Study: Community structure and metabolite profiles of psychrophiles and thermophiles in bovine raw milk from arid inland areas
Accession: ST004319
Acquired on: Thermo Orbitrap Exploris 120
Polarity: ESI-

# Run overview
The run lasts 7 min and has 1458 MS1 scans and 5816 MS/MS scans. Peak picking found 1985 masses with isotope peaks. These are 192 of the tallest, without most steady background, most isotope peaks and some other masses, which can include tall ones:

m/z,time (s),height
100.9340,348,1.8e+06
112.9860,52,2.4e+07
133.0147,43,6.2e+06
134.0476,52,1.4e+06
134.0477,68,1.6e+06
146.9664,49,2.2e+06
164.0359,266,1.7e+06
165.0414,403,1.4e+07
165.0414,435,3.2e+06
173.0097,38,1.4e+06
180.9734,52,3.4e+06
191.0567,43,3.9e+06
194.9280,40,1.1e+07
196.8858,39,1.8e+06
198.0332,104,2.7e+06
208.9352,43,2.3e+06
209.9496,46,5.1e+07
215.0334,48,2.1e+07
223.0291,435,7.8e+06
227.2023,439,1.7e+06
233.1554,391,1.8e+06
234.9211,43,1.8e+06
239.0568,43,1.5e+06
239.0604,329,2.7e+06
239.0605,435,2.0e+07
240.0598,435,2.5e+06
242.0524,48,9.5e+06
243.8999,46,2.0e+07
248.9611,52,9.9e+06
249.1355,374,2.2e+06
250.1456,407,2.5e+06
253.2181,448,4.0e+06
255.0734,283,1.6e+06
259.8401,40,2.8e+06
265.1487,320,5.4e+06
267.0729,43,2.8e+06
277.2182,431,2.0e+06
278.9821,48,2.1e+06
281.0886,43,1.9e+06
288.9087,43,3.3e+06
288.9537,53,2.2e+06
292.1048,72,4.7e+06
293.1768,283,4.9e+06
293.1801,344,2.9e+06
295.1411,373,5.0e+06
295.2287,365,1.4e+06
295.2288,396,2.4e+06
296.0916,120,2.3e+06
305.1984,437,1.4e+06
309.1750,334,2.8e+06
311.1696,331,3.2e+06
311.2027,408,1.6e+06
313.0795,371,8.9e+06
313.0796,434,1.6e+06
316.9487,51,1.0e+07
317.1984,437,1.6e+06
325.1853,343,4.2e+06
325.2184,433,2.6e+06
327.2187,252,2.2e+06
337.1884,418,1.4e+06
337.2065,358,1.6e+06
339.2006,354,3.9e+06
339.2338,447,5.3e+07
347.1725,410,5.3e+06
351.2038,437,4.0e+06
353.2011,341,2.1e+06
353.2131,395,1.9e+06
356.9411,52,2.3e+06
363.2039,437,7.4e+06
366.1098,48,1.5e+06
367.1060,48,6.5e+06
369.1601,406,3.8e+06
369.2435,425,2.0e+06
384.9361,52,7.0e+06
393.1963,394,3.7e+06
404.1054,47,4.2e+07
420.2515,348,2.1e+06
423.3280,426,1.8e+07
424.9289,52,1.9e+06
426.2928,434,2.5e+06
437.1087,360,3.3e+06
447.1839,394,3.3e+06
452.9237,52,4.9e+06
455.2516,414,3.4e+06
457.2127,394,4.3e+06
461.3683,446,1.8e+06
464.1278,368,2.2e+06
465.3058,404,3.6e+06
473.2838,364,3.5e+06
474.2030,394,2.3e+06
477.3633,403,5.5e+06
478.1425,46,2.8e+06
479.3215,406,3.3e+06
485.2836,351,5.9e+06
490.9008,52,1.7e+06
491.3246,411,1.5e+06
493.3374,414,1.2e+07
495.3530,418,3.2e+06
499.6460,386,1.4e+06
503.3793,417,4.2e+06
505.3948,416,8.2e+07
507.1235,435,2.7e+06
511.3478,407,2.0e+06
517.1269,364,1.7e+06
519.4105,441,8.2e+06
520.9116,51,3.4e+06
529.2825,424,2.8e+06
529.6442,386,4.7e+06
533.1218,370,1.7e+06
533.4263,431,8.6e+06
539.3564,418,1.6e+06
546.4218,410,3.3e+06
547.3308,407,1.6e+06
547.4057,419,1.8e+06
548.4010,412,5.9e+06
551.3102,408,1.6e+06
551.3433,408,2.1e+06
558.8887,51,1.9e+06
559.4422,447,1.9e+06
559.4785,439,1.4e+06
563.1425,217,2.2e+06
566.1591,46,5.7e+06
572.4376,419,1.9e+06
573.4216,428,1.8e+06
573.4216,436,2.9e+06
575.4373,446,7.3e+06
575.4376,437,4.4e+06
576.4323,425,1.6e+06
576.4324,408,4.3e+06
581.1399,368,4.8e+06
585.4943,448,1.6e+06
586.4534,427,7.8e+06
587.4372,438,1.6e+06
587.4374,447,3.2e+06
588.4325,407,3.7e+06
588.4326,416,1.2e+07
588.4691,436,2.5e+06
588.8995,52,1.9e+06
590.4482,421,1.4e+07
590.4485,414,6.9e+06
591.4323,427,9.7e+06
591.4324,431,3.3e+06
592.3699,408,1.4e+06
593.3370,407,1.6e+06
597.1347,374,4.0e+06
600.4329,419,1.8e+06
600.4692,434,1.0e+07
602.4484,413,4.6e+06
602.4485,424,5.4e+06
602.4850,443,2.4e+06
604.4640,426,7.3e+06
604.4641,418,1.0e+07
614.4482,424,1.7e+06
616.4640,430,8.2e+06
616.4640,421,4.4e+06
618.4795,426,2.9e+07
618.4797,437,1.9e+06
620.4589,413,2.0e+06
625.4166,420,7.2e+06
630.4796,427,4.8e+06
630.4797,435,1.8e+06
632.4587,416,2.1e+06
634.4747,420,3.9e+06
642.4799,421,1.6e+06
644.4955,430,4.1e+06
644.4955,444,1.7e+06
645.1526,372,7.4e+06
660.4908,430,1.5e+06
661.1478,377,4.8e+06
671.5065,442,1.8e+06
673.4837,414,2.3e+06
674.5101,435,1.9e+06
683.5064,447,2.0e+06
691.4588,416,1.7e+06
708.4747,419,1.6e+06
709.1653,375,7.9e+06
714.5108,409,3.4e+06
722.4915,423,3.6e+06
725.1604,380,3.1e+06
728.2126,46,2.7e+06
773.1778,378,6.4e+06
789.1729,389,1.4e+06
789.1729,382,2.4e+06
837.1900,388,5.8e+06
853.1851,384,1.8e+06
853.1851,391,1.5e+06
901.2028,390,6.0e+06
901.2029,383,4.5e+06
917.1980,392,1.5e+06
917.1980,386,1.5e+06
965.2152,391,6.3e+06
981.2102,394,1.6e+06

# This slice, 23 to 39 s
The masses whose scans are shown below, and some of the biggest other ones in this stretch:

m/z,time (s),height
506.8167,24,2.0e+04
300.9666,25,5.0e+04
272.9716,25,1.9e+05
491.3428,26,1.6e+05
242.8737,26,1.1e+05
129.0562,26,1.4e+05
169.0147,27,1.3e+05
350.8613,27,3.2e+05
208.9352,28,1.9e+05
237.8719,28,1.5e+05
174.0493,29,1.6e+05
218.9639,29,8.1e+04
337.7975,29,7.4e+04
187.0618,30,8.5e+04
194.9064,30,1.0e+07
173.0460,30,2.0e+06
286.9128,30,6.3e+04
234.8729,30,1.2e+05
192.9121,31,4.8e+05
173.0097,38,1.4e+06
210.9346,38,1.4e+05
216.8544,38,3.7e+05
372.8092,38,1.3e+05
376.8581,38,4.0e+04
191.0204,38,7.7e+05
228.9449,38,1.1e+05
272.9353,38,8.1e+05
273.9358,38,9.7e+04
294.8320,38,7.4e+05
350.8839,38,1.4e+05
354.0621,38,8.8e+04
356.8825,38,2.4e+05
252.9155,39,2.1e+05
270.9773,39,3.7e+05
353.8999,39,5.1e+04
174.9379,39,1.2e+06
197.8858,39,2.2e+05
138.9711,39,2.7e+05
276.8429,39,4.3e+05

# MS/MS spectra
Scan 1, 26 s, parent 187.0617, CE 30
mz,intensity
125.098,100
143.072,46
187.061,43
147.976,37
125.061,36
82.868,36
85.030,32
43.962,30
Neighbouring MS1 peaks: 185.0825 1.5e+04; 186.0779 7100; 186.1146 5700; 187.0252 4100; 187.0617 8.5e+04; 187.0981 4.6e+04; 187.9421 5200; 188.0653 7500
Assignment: Composition C8H11O5-; not identified further. A better scan would help confirm this.

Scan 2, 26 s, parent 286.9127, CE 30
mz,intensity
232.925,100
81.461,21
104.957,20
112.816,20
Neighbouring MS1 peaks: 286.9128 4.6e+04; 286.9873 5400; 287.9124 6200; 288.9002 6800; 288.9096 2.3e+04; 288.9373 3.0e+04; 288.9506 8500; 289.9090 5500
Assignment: Reads as inorganic or metal-containing ion. A better scan would help confirm this.

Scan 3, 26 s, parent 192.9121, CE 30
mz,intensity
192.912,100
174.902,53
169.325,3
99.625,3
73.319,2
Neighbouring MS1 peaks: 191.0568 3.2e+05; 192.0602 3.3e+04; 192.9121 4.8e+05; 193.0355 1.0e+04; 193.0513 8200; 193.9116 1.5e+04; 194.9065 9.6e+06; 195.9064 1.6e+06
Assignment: Reads as inorganic or metal-containing ion. A better scan would help confirm this.

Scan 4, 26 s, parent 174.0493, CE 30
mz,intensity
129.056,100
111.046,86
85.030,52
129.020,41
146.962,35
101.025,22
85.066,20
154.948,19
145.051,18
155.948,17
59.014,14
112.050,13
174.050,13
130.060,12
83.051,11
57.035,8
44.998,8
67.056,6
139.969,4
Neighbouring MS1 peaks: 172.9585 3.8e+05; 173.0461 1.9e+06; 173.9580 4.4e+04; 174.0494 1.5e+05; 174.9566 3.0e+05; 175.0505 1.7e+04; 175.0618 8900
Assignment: Likely formula C7H10O5 ([M-H]-, ion C7H9O5-). What was isolated is the M+1 isotope of that ion.

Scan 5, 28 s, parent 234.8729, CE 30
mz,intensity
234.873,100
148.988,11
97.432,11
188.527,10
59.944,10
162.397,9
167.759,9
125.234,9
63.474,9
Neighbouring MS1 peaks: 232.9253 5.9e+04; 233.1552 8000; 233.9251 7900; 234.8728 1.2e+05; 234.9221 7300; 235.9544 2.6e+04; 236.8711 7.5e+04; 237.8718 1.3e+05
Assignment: Reads as inorganic or metal-containing ion. A better scan would help confirm this.

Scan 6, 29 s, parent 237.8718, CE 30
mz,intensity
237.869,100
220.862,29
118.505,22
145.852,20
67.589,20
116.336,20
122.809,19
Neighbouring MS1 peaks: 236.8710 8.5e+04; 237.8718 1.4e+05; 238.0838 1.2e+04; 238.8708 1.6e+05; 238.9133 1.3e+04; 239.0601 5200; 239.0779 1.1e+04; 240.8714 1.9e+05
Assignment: Reads as inorganic or metal-containing ion. A better scan would help confirm this.

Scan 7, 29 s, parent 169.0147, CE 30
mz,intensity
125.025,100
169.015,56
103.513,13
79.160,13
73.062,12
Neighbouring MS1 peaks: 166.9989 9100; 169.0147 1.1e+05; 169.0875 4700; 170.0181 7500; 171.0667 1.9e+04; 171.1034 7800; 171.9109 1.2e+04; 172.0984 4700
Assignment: Composition C7H5O5-; not identified further.
Fragment ions: 125.025 C6H5O3- (CO2 lost); 169.015 precursor

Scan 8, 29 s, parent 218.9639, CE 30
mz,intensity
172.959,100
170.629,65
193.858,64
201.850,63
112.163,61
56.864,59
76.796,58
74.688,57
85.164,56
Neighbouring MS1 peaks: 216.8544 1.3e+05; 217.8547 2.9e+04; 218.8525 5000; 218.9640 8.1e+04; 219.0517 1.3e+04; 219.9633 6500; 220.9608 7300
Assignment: Reads as inorganic or metal-containing ion. A better scan would help confirm this.

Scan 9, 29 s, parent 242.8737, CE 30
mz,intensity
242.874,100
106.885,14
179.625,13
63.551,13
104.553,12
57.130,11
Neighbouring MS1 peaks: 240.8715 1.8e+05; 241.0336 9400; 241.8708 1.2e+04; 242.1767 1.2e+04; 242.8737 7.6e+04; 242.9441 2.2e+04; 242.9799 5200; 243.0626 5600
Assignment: Reads as inorganic or metal-containing ion. A better scan would help confirm this.

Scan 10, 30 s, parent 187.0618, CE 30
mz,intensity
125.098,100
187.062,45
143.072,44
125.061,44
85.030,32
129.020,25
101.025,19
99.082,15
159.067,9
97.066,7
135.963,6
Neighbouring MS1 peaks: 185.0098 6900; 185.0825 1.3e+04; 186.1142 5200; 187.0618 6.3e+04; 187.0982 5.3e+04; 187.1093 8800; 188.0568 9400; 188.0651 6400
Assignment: Likely formula C8H12O5 ([M-H]-, ion C8H11O5-).
Chance of each structure for C8H12O5 [M-H]-: 17% 5-ethyl-5-hydroxy-2,2-dimethyl-1,3-dioxane-4,6-dione, CCC1(O)C(=O)OC(C)(C)OC1=O; 11% 3-(2,2-dimethyl-5-oxo-1,3-dioxolan-4-yl)propanoic acid, CC1(C)OC(=O)C(CCC(=O)O)O1; 72% not listed
Fragment ions: 85.030 C4H5O2- (C4H6O3 lost); 97.066 C6H9O- (C2H2O4 lost); 99.082 C6H11O- (C2O4 lost); 101.025 C4H5O3- (C4H6O2 lost); 125.061 C7H9O2- (CH2O3 lost); 129.020 C5H5O4- (C3H6O lost); 143.072 C7H11O3- (CO2 lost); 159.067 C7H11O4- (CO lost); 187.062 precursor

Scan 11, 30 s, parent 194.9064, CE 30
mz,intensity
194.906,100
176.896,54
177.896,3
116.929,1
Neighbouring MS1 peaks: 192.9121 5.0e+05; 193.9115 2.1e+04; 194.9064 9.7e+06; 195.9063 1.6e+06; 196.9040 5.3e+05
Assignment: Reads as inorganic or metal-containing ion.

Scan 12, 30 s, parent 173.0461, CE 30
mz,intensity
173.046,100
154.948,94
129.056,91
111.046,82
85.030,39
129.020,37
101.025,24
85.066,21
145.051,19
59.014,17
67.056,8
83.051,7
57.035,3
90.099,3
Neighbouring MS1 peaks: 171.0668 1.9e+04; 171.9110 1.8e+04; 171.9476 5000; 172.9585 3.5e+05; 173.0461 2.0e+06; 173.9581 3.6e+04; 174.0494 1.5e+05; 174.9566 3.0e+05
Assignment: Likely formula C7H10O5 ([M-H]-, ion C7H9O5-).
Chance of each structure for C7H10O5 [M-H]-: 30% 2-Oxoheptanedioic acid, O=C(O)CCCCC(=O)C(=O)O; 5% C=C(C(=O)O)C(O)CCC(=O)O (in silico); 4% 2-(2-oxoethyl)pentanedioic acid, O=CCC(CCC(=O)O)C(=O)O; 3% O=C(O)CCC1OC(=O)CC1O (in silico); 58% not listed
Fragment ions: 59.014 C2H3O2- (C5H6O3 lost); 67.056 C5H7- (C2H2O5 lost); 83.051 C5H7O- (C2H2O4 lost); 85.030 C4H5O2- (C3H4O3 lost); 85.066 C5H9O- (C2O4 lost); 101.025 C4H5O3- (C3H4O2 lost); 111.046 C6H7O2- (CH2O3 lost); 129.020 C5H5O4- (C2H4O lost); 129.056 C6H9O3- (CO2 lost); 145.051 C6H9O4- (CO lost); 173.046 precursor

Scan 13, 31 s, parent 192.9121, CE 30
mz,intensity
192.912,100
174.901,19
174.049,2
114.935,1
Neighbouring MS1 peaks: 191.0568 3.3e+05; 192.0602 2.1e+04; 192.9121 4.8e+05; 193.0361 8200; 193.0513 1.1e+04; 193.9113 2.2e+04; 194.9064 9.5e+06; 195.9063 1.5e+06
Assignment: Reads as inorganic or metal-containing ion.

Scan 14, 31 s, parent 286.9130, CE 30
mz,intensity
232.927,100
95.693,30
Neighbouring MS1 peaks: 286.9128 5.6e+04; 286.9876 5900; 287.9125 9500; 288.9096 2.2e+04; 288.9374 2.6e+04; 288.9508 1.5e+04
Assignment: Reads as inorganic or metal-containing ion. A better scan would help confirm this.

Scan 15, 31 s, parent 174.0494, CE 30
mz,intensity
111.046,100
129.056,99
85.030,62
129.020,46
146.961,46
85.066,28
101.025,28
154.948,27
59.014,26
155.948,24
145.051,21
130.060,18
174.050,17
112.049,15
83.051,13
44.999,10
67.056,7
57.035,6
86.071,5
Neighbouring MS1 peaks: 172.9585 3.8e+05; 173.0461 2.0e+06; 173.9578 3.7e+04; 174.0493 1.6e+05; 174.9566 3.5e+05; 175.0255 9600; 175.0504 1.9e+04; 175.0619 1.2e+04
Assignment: Likely formula C7H10O5 ([M-H]-, ion C7H9O5-). What was isolated is the M+1 isotope of that ion.

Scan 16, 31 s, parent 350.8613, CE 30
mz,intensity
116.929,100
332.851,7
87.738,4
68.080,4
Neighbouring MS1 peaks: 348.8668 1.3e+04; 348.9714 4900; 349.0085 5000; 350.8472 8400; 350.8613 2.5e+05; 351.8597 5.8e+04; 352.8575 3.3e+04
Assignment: Reads as inorganic or metal-containing ion. A better scan would help confirm this.

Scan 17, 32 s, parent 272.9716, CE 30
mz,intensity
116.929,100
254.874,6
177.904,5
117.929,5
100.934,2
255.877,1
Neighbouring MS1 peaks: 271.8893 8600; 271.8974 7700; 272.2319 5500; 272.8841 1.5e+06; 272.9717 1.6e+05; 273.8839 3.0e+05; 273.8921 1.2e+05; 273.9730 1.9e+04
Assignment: Reads as inorganic or metal-containing ion. The spectrum may be mixed.

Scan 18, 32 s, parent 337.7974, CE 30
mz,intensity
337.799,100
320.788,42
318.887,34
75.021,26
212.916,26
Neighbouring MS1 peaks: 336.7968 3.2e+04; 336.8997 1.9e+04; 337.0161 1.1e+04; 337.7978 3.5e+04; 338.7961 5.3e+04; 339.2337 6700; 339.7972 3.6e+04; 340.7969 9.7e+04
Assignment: Reads as inorganic or metal-containing ion.

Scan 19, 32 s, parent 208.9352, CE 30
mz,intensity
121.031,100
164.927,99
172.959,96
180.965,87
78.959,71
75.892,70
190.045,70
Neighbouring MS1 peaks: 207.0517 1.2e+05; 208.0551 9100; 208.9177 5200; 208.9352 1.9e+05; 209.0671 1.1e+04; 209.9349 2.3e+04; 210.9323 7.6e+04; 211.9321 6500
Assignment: Reads as inorganic or metal-containing ion.

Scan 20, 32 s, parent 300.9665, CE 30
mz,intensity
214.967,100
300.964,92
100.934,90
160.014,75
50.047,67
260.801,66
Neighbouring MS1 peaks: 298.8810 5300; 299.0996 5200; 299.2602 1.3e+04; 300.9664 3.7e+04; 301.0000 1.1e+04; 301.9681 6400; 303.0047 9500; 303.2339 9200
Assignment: Reads as inorganic or metal-containing ion.

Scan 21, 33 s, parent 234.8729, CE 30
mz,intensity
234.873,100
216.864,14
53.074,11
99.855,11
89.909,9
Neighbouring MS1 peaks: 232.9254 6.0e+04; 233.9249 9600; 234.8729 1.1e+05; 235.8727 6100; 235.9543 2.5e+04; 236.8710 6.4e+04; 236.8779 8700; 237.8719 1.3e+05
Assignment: Reads as inorganic or metal-containing ion.

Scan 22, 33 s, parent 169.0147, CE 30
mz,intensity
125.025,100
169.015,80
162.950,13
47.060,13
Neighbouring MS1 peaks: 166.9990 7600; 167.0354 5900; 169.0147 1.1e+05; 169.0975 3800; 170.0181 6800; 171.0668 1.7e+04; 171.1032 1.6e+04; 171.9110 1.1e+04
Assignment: Likely formula C7H6O5 ([M-H]-, ion C7H5O5-).
Fragment ions: 125.025 C6H5O3- (CO2 lost); 169.015 precursor

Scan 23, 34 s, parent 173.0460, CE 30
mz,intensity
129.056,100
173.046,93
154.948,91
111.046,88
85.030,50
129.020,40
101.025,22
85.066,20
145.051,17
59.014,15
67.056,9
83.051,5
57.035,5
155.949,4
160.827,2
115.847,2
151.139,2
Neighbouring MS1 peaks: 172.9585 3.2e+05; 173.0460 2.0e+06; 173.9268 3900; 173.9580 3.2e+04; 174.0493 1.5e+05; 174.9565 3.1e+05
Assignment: Likely formula C7H10O5 ([M-H]-, ion C7H9O5-).
Chance of each structure for C7H10O5 [M-H]-: 30% 2-Oxoheptanedioic acid, O=C(O)CCCCC(=O)C(=O)O; 5% C=C(C(=O)O)C(O)CCC(=O)O (in silico); 4% 2-(2-oxoethyl)pentanedioic acid, O=CCC(CCC(=O)O)C(=O)O; 3% O=C(O)CCC1OC(=O)CC1O (in silico); 58% not listed
Fragment ions: 57.035 C3H5O- (C4H4O4 lost); 59.014 C2H3O2- (C5H6O3 lost); 67.056 C5H7- (C2H2O5 lost); 83.051 C5H7O- (C2H2O4 lost); 85.030 C4H5O2- (C3H4O3 lost); 85.066 C5H9O- (C2O4 lost); 101.025 C4H5O3- (C3H4O2 lost); 111.046 C6H7O2- (CH2O3 lost); 129.020 C5H5O4- (C2H4O lost); 129.056 C6H9O3- (CO2 lost); 145.051 C6H9O4- (CO lost); 173.046 precursor

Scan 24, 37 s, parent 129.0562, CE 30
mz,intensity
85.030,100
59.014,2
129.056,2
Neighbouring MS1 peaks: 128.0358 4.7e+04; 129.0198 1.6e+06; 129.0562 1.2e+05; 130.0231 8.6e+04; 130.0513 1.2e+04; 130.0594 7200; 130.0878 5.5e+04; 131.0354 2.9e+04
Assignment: Composition C6H9O3-; not identified further.
Fragment ions: 85.030 C4H5O2- (C2H4O lost); 129.056 precursor

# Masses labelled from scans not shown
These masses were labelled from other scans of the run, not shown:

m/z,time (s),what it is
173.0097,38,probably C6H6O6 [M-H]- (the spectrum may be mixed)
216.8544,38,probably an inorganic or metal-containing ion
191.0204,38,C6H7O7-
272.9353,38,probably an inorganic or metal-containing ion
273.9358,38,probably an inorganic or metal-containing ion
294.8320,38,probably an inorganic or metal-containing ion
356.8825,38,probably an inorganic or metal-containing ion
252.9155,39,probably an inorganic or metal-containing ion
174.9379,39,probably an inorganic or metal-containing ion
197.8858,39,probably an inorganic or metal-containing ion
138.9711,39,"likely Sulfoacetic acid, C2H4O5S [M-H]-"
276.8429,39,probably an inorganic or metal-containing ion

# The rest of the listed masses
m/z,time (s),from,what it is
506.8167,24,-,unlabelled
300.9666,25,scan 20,probably an inorganic or metal-containing ion
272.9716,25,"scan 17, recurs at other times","probably an inorganic or metal-containing ion (perhaps background, or a peak's tail)"
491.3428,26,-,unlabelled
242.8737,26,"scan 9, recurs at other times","probably an inorganic or metal-containing ion (perhaps background, or a peak's tail)"
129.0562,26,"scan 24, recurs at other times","C6H9O3- (perhaps background, or a peak's tail)"
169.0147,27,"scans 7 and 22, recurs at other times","probably C7H6O5 [M-H]- (perhaps background, or a peak's tail)"
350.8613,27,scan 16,probably an inorganic or metal-containing ion
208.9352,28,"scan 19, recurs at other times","probably an inorganic or metal-containing ion (perhaps background, or a peak's tail)"
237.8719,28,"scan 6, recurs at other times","probably an inorganic or metal-containing ion (perhaps background, or a peak's tail)"
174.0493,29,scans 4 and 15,perhaps an isotope peak of C7H9O5-
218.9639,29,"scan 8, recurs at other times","probably an inorganic or metal-containing ion (perhaps background, or a peak's tail)"
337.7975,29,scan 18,probably an inorganic or metal-containing ion
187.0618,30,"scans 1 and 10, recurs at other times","probably C8H12O5 [M-H]- (perhaps background, or a peak's tail)"
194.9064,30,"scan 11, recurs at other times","probably an inorganic or metal-containing ion (perhaps background, or a peak's tail)"
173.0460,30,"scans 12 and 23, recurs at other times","probably C7H10O5 [M-H]- (perhaps background, or a peak's tail)"
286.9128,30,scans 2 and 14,probably an inorganic or metal-containing ion
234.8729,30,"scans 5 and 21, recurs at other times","probably an inorganic or metal-containing ion (perhaps background, or a peak's tail)"
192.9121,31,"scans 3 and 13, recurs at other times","probably an inorganic or metal-containing ion (perhaps background, or a peak's tail)"
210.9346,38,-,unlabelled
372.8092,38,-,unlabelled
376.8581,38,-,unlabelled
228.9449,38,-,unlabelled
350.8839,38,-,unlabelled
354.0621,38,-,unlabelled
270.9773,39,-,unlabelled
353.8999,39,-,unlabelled